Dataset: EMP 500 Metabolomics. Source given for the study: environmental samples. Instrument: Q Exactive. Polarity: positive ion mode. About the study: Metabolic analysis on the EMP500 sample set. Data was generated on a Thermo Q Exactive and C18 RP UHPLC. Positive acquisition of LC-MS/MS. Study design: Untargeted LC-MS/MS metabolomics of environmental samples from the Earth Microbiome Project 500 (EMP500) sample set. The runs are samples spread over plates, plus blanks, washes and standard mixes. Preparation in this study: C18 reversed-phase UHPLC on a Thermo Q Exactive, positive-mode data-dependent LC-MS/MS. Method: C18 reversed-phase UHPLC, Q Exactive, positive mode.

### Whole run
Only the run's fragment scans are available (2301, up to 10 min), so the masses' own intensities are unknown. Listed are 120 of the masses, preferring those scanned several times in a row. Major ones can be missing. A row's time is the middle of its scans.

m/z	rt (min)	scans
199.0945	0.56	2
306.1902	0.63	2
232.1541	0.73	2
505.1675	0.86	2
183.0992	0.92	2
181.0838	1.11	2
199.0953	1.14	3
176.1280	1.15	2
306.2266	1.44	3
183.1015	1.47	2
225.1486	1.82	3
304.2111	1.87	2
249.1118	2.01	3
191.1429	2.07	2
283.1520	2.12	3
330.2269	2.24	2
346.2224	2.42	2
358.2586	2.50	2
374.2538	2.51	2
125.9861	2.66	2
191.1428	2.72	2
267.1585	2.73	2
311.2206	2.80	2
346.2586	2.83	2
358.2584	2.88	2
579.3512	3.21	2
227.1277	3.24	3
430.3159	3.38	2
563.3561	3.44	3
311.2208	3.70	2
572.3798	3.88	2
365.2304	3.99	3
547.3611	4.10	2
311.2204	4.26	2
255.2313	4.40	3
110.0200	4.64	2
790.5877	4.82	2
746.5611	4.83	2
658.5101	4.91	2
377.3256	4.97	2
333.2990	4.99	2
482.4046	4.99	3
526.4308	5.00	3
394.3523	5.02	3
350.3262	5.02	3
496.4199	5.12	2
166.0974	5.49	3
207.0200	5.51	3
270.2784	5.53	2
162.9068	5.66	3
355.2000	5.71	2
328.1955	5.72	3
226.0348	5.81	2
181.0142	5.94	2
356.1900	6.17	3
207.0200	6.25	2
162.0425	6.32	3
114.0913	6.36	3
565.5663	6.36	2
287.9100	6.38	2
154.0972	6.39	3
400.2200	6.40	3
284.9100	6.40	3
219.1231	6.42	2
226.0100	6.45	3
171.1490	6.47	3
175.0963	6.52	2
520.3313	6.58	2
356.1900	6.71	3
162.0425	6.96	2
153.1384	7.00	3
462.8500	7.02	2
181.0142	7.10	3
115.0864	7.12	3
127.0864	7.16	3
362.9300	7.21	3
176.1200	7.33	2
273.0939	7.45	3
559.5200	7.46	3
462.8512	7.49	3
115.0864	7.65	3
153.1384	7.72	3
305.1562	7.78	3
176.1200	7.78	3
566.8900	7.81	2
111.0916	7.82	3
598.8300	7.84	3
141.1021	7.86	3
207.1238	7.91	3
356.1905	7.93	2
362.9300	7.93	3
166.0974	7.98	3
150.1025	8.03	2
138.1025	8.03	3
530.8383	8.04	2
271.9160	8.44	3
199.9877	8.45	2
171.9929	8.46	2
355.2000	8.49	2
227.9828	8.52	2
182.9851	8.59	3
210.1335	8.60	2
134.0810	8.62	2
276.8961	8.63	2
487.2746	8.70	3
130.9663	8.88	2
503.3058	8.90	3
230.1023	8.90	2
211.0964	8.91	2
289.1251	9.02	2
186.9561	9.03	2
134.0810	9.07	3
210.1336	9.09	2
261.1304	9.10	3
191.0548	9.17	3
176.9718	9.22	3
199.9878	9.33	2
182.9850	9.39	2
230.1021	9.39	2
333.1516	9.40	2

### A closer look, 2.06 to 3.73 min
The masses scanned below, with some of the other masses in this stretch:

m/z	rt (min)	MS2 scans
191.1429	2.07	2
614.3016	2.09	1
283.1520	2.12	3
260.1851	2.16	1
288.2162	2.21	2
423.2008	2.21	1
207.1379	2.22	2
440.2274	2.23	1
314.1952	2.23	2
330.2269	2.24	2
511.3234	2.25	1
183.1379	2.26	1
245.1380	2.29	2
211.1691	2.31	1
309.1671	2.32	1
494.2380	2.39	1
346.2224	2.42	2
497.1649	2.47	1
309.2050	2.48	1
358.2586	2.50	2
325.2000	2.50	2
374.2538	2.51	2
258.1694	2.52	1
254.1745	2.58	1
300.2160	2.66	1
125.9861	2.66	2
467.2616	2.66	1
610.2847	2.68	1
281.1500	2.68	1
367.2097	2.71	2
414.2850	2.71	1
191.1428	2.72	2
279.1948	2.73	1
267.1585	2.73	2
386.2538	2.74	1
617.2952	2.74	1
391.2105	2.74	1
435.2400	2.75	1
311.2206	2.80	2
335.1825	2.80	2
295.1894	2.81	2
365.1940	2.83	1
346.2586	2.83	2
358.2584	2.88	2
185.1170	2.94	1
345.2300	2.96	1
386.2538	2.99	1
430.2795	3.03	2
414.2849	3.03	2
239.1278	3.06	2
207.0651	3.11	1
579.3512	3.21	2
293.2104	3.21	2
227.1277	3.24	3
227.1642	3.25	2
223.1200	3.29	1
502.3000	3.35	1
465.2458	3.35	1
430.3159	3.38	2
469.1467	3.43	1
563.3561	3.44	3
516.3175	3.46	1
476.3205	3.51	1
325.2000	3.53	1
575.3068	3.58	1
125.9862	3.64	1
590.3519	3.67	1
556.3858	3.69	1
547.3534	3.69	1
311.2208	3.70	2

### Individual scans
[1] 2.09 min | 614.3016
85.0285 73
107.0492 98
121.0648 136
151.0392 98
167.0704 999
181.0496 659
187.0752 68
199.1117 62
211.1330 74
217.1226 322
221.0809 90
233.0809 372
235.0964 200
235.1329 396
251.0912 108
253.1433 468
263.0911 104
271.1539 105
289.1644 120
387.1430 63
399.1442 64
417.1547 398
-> Tentatively CC(CC=CCC(C)C(CC(=O)O)OC1OC(COC2OC(C)C(O)C(O)C2O)C(O)C(O)C1O)C(O)CC(=O)O or a related isomer (C26H44O15, [M+NH4]+). Confidence 0.51.
Peak formulas, by exact mass: 289.1644 = C14H25O6+; 271.1539 = C14H23O5+; 263.0911 = C14H15O5+; 253.1433 = C14H21O4+; 251.0912 = C13H15O5+; 235.1329 = C14H19O3+; 235.0964 = C13H15O4+; 233.0809 = C13H13O4+; 221.0809 = C12H13O4+; 217.1226 = C14H17O2+; 211.1330 = C12H19O3+; 199.1117 = C14H15O+; 187.0752 = C12H11O2+; 181.0496 = C9H9O4+; 167.0704 = C9H11O3+; 151.0392 = C8H7O3+; 121.0648 = C8H9O+; 107.0492 = C7H7O+; 85.0285 = C4H5O2+
Chance of each structure for C26H44O15 [M+NH4]+: CC(CC=CCC(C)C(CC(=O)O)OC1OC(COC2OC(C)C(O)C(O)C2O)C(O)C(O)C1O)C(O)CC(=O)O 0.12; other 0.88

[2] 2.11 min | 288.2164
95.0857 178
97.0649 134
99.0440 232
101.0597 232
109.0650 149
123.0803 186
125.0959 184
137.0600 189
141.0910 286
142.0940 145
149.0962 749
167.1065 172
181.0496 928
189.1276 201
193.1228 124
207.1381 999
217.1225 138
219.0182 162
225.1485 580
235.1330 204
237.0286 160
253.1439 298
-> Likely formula C15H26O4 ([M+NH4]+, ion C15H30NO4+). Confidence 0.76.
Peak formulas, by exact mass: 225.1485 = C13H21O3+; 207.1381 = C13H19O2+; 193.1228 = C12H17O2+; 189.1276 = C13H17O+; 149.0962 = C10H13O+; 141.0910 = C8H13O2+; 137.0600 = C8H9O2+; 125.0959 = C8H13O+; 123.0803 = C8H11O+; 109.0650 = C7H9O+; 101.0597 = C5H9O2+; 99.0440 = C5H7O2+; 97.0649 = C6H9O+; 95.0857 = C7H11+

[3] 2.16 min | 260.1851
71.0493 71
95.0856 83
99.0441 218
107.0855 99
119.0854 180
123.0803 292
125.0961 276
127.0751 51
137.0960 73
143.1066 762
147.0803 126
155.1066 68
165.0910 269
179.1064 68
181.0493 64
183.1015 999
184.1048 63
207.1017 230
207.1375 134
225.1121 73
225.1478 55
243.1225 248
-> Likely formula C13H22O4 ([M+NH4]+, ion C13H26NO4+). Confidence 0.85.
Peak formulas, by exact mass: 225.1478 = C13H21O3+; 207.1375 = C13H19O2+; 183.1015 = C10H15O3+; 179.1064 = C11H15O2+; 165.0910 = C10H13O2+; 155.1066 = C9H15O2+; 147.0803 = C10H11O+; 143.1066 = C8H15O2+; 137.0960 = C9H13O+; 127.0751 = C7H11O2+; 125.0961 = C8H13O+; 123.0803 = C8H11O+; 119.0854 = C9H11+; 107.0855 = C8H11+; 99.0441 = C5H7O2+; 95.0856 = C7H11+; 71.0493 = C4H7O+

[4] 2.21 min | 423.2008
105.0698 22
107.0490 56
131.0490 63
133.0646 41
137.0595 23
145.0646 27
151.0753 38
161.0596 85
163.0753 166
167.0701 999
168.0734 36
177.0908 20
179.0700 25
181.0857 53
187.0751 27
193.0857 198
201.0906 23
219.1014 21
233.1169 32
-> Tentatively 5,5'-Dimethoxysecoisolariciresinol, COc1cc(CC(CO)C(CO)Cc2cc(OC)c(O)c(OC)c2)cc(OC)c1O (C22H30O8, [M+H]+). Confidence 0.56. Class: Dibenzylbutane lignans.
Peak formulas, by exact mass: 193.0857 = C11H13O3+; 181.0857 = C10H13O3+; 167.0701 = C9H11O3+; 163.0753 = C10H11O2+; 161.0596 = C10H9O2+; 133.0646 = C9H9O+; 131.0490 = C9H7O+; 107.0490 = C7H7O+
Chance of each structure for C22H30O8 [M+H]+: 5,5'-Dimethoxysecoisolariciresinol, COc1cc(CC(CO)C(CO)Cc2cc(OC)c(O)c(OC)c2)cc(OC)c1O 0.56; COc1cc(CC(O)C(O)CC(O)CCc2cc(OC)c(O)c(OC)c2)ccc1O 0.04; other 0.40

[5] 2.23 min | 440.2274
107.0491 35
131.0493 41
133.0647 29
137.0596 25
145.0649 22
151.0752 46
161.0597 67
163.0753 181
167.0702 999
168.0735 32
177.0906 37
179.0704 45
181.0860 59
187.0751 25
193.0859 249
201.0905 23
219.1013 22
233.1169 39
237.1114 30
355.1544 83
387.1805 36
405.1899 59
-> Comes out with scan 4, and the two masses fit one molecule, C22H30O8, as [M+H]+ there and [M+NH4]+ here. Tentatively 5,5'-Dimethoxysecoisolariciresinol, COc1cc(CC(CO)C(CO)Cc2cc(OC)c(O)c(OC)c2)cc(OC)c1O (C22H30O8, [M+NH4]+). Confidence 0.54.
Peak formulas, by exact mass: 405.1899 = C22H29O7+; 355.1544 = C21H23O5+; 193.0859 = C11H13O3+; 181.0860 = C10H13O3+; 179.0704 = C10H11O3+; 167.0702 = C9H11O3+; 163.0753 = C10H11O2+; 161.0597 = C10H9O2+; 151.0752 = C9H11O2+; 131.0493 = C9H7O+
Chance of each structure for C22H30O8 [M+NH4]+: 5,5'-Dimethoxysecoisolariciresinol, COc1cc(CC(CO)C(CO)Cc2cc(OC)c(O)c(OC)c2)cc(OC)c1O 0.54; other 0.46

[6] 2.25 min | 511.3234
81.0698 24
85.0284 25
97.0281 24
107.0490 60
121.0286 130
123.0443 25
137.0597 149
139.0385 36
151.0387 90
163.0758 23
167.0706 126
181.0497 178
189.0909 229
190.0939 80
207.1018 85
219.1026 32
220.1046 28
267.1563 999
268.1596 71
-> Ion formula C26H48NaO8+; adduct and structure open. A better scan would help confirm this. Confidence 0.92.
Peak formulas, by exact mass: 267.1563 = C13H24NaO4+; 207.1018 = C12H15O3+; 189.0909 = C12H13O2+; 181.0497 = C9H9O4+; 167.0706 = C9H11O3+; 151.0387 = C8H7O3+; 137.0597 = C8H9O2+; 121.0286 = C7H5O2+; 107.0490 = C7H7O+

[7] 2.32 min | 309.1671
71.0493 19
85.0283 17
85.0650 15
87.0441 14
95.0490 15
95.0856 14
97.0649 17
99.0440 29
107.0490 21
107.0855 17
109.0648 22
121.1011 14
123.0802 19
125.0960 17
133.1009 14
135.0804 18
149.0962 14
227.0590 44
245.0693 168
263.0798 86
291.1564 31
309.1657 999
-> Neutral losses: H2O to 291.1564. Small ions: 133.1009 C10H13+, 121.1011 C9H13+, 107.0855 C8H11+, 95.0856 C7H11+, 87.0441 C4H7O2+, 85.0650 C5H9O+, 85.0283 C4H5O2+, 71.0493 C4H7O+. No formula scored well. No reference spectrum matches.

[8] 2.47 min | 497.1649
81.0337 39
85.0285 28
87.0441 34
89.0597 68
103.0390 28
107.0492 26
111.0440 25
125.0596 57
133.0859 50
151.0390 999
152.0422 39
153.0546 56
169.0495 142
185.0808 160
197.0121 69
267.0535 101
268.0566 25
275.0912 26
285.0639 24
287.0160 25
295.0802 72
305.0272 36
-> Tentatively COc1cc(C(=O)OCC2OC(Oc3cc(OC)c(OC)c(OC)c3)C(O)C(O)C2O)ccc1O or a related isomer (C23H28O12, [M+H]+). Confidence 0.51. Class: Tannins.
Peak formulas, by exact mass: 295.0802 = C14H15O7+; 185.0808 = C9H13O4+; 169.0495 = C8H9O4+; 153.0546 = C8H9O3+; 151.0390 = C8H7O3+; 133.0859 = C6H13O3+; 125.0596 = C7H9O2+; 89.0597 = C4H9O2+

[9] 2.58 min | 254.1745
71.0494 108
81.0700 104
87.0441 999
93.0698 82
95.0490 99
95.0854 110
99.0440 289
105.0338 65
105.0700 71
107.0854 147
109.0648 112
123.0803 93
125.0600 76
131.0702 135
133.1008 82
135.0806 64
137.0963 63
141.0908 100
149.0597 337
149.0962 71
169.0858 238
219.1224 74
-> Likely formula C14H20O3 ([M+NH4]+, ion C14H24NO3+). Confidence 0.76.
Peak formulas, by exact mass: 169.0858 = C9H13O3+; 149.0962 = C10H13O+; 141.0908 = C8H13O2+; 137.0963 = C9H13O+; 135.0806 = C9H11O+; 133.1008 = C10H13+; 131.0702 = C6H11O3+; 125.0600 = C7H9O2+; 123.0803 = C8H11O+; 109.0648 = C7H9O+; 107.0854 = C8H11+; 105.0700 = C8H9+; 105.0338 = C7H5O+; 99.0440 = C5H7O2+; 95.0854 = C7H11+; 95.0490 = C6H7O+; 93.0698 = C7H9+; 87.0441 = C4H7O2+; 81.0700 = C6H9+; 71.0494 = C4H7O+

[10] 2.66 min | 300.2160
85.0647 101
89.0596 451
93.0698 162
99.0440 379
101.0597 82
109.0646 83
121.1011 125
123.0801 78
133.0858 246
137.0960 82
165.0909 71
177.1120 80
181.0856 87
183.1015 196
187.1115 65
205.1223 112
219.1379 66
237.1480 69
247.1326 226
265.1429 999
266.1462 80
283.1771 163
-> Likely formula C16H26O4 ([M+NH4]+, ion C16H30NO4+). Confidence 0.85.
Peak formulas, by exact mass: 237.1480 = C14H21O3+; 219.1379 = C14H19O2+; 205.1223 = C13H17O2+; 187.1115 = C13H15O+; 183.1015 = C10H15O3+; 165.0909 = C10H13O2+; 137.0960 = C9H13O+; 123.0801 = C8H11O+; 121.1011 = C9H13+; 109.0646 = C7H9O+; 101.0597 = C5H9O2+; 99.0440 = C5H7O2+; 93.0698 = C7H9+; 85.0647 = C5H9O+

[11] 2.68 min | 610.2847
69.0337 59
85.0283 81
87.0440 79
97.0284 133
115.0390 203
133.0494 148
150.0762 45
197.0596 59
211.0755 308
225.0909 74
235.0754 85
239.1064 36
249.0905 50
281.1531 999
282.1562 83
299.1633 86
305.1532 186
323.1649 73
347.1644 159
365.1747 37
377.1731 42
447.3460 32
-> Tentatively Aceroside III, OCC1(O)COC(OCC2OC(OC3CCCCc4ccc(O)c(c4)Oc4ccc(cc4)CC3)C(O)C(O)C2O)C1O or a related isomer (C30H40O12, [M+NH4]+). Confidence 0.52.
Peak formulas, by exact mass: 323.1649 = C21H23O3+; 305.1532 = C21H21O2+; 299.1633 = C19H23O3+; 281.1531 = C19H21O2+; 249.0905 = C17H13O2+; 235.0754 = C16H11O2+; 225.0909 = C15H13O2+; 211.0755 = C14H11O2+; 197.0596 = C13H9O2+; 150.0762 = C5H12NO4+; 133.0494 = C5H9O4+; 115.0390 = C5H7O3+; 97.0284 = C5H5O2+; 87.0440 = C4H7O2+; 85.0283 = C4H5O2+; 69.0337 = C4H5O+
Chance of each structure for C30H40O12 [M+NH4]+: Aceroside III, OCC1(O)COC(OCC2OC(OC3CCCCc4ccc(O)c(c4)Oc4ccc(cc4)CC3)C(O)C(O)C2O)C1O 0.34; OCC1(O)COC(OCC2OC(OC3CCCCc4ccc(O)c(c4)Oc4cccc(c4)CC3)C(O)C(O)C2O)C1O 0.13; other 0.53

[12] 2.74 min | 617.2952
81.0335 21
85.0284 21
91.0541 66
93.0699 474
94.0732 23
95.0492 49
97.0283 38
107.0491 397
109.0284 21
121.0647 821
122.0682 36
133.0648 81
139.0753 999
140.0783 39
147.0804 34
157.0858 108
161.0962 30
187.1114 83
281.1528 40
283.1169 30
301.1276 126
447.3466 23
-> Ion formula probably C33H45O11+. Confidence 0.79.
Peak formulas, by exact mass: 301.1276 = C14H21O7+; 187.1114 = C13H15O+; 157.0858 = C8H13O3+; 139.0753 = C8H11O2+; 133.0648 = C9H9O+; 121.0647 = C8H9O+; 107.0491 = C7H7O+; 95.0492 = C6H7O+; 93.0699 = C7H9+; 91.0541 = C7H7+

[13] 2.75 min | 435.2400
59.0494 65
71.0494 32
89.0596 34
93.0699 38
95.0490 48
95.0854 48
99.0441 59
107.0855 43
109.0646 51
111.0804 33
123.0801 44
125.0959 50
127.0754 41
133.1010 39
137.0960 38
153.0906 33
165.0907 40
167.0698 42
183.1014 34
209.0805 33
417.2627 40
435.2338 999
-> Small ions: 133.1010 C10H13+, 107.0855 C8H11+, 95.0854 C7H11+, 93.0699 C7H9+, 89.0596 C4H9O2+, 71.0494 C4H7O+, 59.0494 C3H7O+. Possible markers: 89.0596 (polyethylene glycol unit). No formula scored well. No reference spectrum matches.

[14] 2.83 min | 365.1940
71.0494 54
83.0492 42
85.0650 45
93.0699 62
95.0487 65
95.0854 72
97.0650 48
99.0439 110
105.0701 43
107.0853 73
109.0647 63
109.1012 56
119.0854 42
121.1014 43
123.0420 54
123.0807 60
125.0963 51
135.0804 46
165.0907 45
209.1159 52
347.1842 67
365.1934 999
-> Ion formula probably C20H29O6+. A better scan would help confirm this. Confidence 0.75.
Peak formulas, by exact mass: 365.1934 = precursor; 347.1842 = C20H27O5+; 209.1159 = C12H17O3+; 165.0907 = C10H13O2+; 135.0804 = C9H11O+; 125.0963 = C8H13O+; 123.0807 = C8H11O+; 121.1014 = C9H13+; 119.0854 = C9H11+; 109.1012 = C8H13+; 109.0647 = C7H9O+; 107.0853 = C8H11+; 105.0701 = C8H9+; 99.0439 = C5H7O2+; 97.0650 = C6H9O+; 95.0854 = C7H11+; 95.0487 = C6H7O+; 93.0699 = C7H9+; 85.0650 = C5H9O+; 83.0492 = C5H7O+; 71.0494 = C4H7O+

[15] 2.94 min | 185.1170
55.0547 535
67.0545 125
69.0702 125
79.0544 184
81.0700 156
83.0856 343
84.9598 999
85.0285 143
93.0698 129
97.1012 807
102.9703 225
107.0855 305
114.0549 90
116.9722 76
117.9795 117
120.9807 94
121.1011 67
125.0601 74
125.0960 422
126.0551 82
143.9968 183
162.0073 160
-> Ion formula C10H17O3+; adduct and structure open. Confidence 1.00.
Peak formulas, by exact mass: 125.0960 = C8H13O+; 125.0601 = C7H9O2+; 121.1011 = C9H13+; 107.0855 = C8H11+; 97.1012 = C7H13+; 93.0698 = C7H9+; 85.0285 = C4H5O2+; 83.0856 = C6H11+; 81.0700 = C6H9+; 79.0544 = C6H7+; 69.0702 = C5H9+; 67.0545 = C5H7+; 55.0547 = C4H7+
Chance of each structure for C10H18O4 [M+H-H2O]+: COC(=O)CCCCCCCC(=O)O 0.19; other 0.81

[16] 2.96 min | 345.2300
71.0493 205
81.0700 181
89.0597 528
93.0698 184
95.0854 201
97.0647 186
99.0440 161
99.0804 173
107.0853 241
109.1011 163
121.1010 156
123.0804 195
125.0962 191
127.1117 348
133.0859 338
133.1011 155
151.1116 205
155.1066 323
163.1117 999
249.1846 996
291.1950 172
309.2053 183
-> Small ions: 133.1011 C10H13+, 121.1010 C9H13+, 109.1011 C8H13+, 107.0853 C8H11+, 95.0854 C7H11+, 93.0698 C7H9+, 89.0597 C4H9O2+, 81.0700 C6H9+, 71.0493 C4H7O+. Possible markers: 89.0597 (polyethylene glycol unit). No formula scored well. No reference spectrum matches.

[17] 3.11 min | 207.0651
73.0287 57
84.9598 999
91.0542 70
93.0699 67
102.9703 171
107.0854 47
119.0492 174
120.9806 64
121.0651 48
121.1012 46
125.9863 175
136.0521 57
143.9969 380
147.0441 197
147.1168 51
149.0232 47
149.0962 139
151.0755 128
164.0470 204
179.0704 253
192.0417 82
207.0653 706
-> Ion formula probably C11H11O4+. Much of the strong signal is not assigned to this ion.

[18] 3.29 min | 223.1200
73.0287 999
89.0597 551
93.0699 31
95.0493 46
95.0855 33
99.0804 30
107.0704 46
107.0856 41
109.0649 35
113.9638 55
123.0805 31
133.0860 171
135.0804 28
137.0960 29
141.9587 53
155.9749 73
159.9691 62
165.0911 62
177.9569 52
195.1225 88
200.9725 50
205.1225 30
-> Small ions: 89.0597 C4H9O2+, 73.0287 C3H5O2+. Possible markers: 89.0597 (polyethylene glycol unit). No formula scored well. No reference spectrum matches.

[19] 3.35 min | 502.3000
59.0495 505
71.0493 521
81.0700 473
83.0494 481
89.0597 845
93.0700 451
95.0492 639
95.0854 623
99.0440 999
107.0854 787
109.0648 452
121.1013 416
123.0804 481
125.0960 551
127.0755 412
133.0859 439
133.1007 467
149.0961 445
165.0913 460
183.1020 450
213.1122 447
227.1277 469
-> Small ions: 133.1007 C10H13+, 127.0755 C7H11O2+, 121.1013 C9H13+, 107.0854 C8H11+, 95.0854 C7H11+, 93.0700 C7H9+, 89.0597 C4H9O2+, 83.0494 C5H7O+, 81.0700 C6H9+, 71.0493 C4H7O+, 59.0495 C3H7O+. Possible markers: 89.0597 (polyethylene glycol unit). Formula candidates: C25H44NO9+ 0.49. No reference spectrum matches.

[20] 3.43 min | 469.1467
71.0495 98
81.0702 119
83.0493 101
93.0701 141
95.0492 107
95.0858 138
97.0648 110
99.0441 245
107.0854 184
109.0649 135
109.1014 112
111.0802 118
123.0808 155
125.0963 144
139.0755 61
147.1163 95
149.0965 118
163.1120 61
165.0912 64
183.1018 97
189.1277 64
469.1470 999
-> Ion formula probably C23H26NaO9+. Another ion of the same compound would help confirm this. Confidence 0.66.
Peak formulas, by exact mass: 469.1470 = precursor; 189.1277 = C13H17O+; 183.1018 = C10H15O3+; 165.0912 = C10H13O2+; 163.1120 = C11H15O+; 149.0965 = C10H13O+; 147.1163 = C11H15+; 139.0755 = C8H11O2+; 125.0963 = C8H13O+; 123.0808 = C8H11O+; 111.0802 = C7H11O+; 109.1014 = C8H13+; 109.0649 = C7H9O+; 107.0854 = C8H11+; 99.0441 = C5H7O2+; 97.0648 = C6H9O+; 95.0858 = C7H11+; 95.0492 = C6H7O+; 93.0701 = C7H9+; 83.0493 = C5H7O+; 81.0702 = C6H9+; 71.0495 = C4H7O+

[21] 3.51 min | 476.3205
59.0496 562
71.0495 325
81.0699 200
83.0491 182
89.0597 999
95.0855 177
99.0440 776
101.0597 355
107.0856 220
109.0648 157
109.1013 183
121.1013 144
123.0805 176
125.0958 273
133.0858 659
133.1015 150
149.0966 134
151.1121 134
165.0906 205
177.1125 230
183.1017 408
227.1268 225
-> Small ions: 151.1121 C10H15O+, 149.0966 C10H13O+, 133.1015 C10H13+, 121.1013 C9H13+, 109.1013 C8H13+, 107.0856 C8H11+, 95.0855 C7H11+, 89.0597 C4H9O2+, 81.0699 C6H9+, 71.0495 C4H7O+, 59.0496 C3H7O+. Possible markers: 89.0597 (polyethylene glycol unit). Formula candidates: C24H46NO8+ 0.46. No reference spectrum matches.

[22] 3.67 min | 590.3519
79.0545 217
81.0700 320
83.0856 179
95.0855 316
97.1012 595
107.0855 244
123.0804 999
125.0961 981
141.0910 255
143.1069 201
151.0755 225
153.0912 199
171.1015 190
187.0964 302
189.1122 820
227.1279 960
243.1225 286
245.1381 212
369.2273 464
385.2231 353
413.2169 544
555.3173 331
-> Ion formula probably C29H52NO11+. Confidence 0.67.
Peak formulas, by exact mass: 555.3173 = C29H47O10+; 413.2169 = C21H33O8+; 385.2231 = C20H33O7+; 369.2273 = C20H33O6+; 245.1381 = C12H21O5+; 243.1225 = C12H19O5+; 227.1279 = C12H19O4+; 189.1122 = C9H17O4+; 187.0964 = C9H15O4+; 171.1015 = C9H15O3+; 153.0912 = C9H13O2+; 151.0755 = C9H11O2+; 143.1069 = C8H15O2+; 141.0910 = C8H13O2+; 125.0961 = C8H13O+; 123.0804 = C8H11O+; 107.0855 = C8H11+; 97.1012 = C7H13+; 95.0855 = C7H11+; 83.0856 = C6H11+; 81.0700 = C6H9+; 79.0545 = C6H7+

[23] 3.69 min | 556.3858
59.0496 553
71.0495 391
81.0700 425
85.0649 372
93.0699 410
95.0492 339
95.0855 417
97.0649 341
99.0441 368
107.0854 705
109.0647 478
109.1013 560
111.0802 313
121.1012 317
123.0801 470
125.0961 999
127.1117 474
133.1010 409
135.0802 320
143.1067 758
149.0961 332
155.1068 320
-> Small ions: 133.1010 C10H13+, 121.1012 C9H13+, 109.1013 C8H13+, 107.0854 C8H11+, 97.0649 C6H9O+, 95.0855 C7H11+, 93.0699 C7H9+, 81.0700 C6H9+, 71.0495 C4H7O+, 59.0496 C3H7O+. Formula candidates: C30H54NO8+ 0.24. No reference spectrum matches.

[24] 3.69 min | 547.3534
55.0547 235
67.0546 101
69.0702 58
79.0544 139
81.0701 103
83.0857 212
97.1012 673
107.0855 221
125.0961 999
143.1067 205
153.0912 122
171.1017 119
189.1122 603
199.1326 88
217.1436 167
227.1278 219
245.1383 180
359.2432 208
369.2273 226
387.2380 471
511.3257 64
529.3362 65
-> Small ions: 107.0855 C8H11+, 97.1012 C7H13+, 83.0857 C6H11+, 81.0701 C6H9+, 79.0544 C6H7+, 69.0702 C5H9+, 67.0546 C5H7+, 55.0547 C4H7+. No formula scored well. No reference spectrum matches.

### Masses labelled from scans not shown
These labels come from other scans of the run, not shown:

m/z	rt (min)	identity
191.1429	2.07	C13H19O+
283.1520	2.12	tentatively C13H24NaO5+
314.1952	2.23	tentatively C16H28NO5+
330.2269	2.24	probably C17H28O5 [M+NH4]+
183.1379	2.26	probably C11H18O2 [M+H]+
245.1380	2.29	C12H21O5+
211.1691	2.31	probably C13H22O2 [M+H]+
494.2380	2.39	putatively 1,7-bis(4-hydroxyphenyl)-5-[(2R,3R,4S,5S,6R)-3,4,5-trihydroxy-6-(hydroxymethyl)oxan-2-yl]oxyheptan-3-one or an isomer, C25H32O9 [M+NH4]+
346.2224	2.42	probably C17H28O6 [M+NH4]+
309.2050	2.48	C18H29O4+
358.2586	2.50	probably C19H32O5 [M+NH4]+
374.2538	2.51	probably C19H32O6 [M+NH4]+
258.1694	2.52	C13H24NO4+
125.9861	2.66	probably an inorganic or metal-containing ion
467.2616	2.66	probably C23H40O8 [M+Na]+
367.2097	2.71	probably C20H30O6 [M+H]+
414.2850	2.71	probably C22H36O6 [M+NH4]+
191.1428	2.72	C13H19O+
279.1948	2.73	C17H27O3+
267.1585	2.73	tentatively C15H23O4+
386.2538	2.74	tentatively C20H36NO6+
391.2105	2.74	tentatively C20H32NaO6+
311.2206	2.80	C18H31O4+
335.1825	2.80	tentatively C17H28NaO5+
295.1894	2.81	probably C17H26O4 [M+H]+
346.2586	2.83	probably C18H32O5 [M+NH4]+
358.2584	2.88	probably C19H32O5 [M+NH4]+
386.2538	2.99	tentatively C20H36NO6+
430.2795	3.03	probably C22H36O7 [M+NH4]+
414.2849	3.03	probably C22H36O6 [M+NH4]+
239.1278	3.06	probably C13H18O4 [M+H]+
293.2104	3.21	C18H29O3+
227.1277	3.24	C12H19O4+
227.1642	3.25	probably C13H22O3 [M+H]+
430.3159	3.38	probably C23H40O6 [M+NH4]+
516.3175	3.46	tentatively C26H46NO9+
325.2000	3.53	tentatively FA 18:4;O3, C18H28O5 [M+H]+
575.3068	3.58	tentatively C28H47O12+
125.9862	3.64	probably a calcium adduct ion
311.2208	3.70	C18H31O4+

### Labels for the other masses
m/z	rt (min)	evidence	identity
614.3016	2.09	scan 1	tentatively CC(CC=CCC(C)C(CC(=O)O)OC1OC(COC2OC(C)C(O)C(O)C2O)C(O)C(O)C1O)C(O)CC(=O)O or an isomer, C26H44O15 [M+NH4]+
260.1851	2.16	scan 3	probably C13H22O4 [M+NH4]+
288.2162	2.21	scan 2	probably C15H26O4 [M+NH4]+
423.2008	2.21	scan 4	tentatively 5,5'-Dimethoxysecoisolariciresinol, C22H30O8 [M+H]+
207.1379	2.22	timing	probably [M+H-2H2O]+ of the molecule that gives 260.1851 (C13H22O4)
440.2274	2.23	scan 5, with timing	probably [M+NH4]+ of the molecule that gives 423.2008 (tentatively 5,5'-Dimethoxysecoisolariciresinol)
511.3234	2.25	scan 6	probably C26H48NaO8+
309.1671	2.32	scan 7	not assigned
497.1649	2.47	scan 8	tentatively COc1cc(C(=O)OCC2OC(Oc3cc(OC)c(OC)c(OC)c3)C(O)C(O)C2O)ccc1O or an isomer, C23H28O12 [M+H]+
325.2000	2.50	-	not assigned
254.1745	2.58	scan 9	probably C14H20O3 [M+NH4]+
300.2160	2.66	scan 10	probably C16H26O4 [M+NH4]+
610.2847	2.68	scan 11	tentatively Aceroside III or an isomer, C30H40O12 [M+NH4]+
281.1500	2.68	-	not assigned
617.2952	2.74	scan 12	tentatively C33H45O11+
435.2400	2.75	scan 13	not assigned
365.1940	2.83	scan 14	tentatively C20H29O6+
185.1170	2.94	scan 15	C10H17O3+
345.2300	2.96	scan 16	not assigned
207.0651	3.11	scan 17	tentatively C11H11O4+ (the spectrum may be mixed)
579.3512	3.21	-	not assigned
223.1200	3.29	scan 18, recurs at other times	not assigned (perhaps background, or a peak's tail)
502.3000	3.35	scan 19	not assigned
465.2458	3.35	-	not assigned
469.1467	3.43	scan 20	tentatively C23H26NaO9+
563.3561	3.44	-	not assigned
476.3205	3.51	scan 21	not assigned
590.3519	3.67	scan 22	tentatively C29H52NO11+
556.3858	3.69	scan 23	not assigned
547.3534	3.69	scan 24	not assigned

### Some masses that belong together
- At 2.16 min, 2 masses probably come from one molecule, C13H22O4: 260.1851 [M+NH4]+ and 207.1379 [M+H-2H2O]+.
- At 2.21 min, 2 masses probably come from one molecule, tentatively 5,5'-Dimethoxysecoisolariciresinol (C22H30O8): 423.2008 [M+H]+ and 440.2274 [M+NH4]+.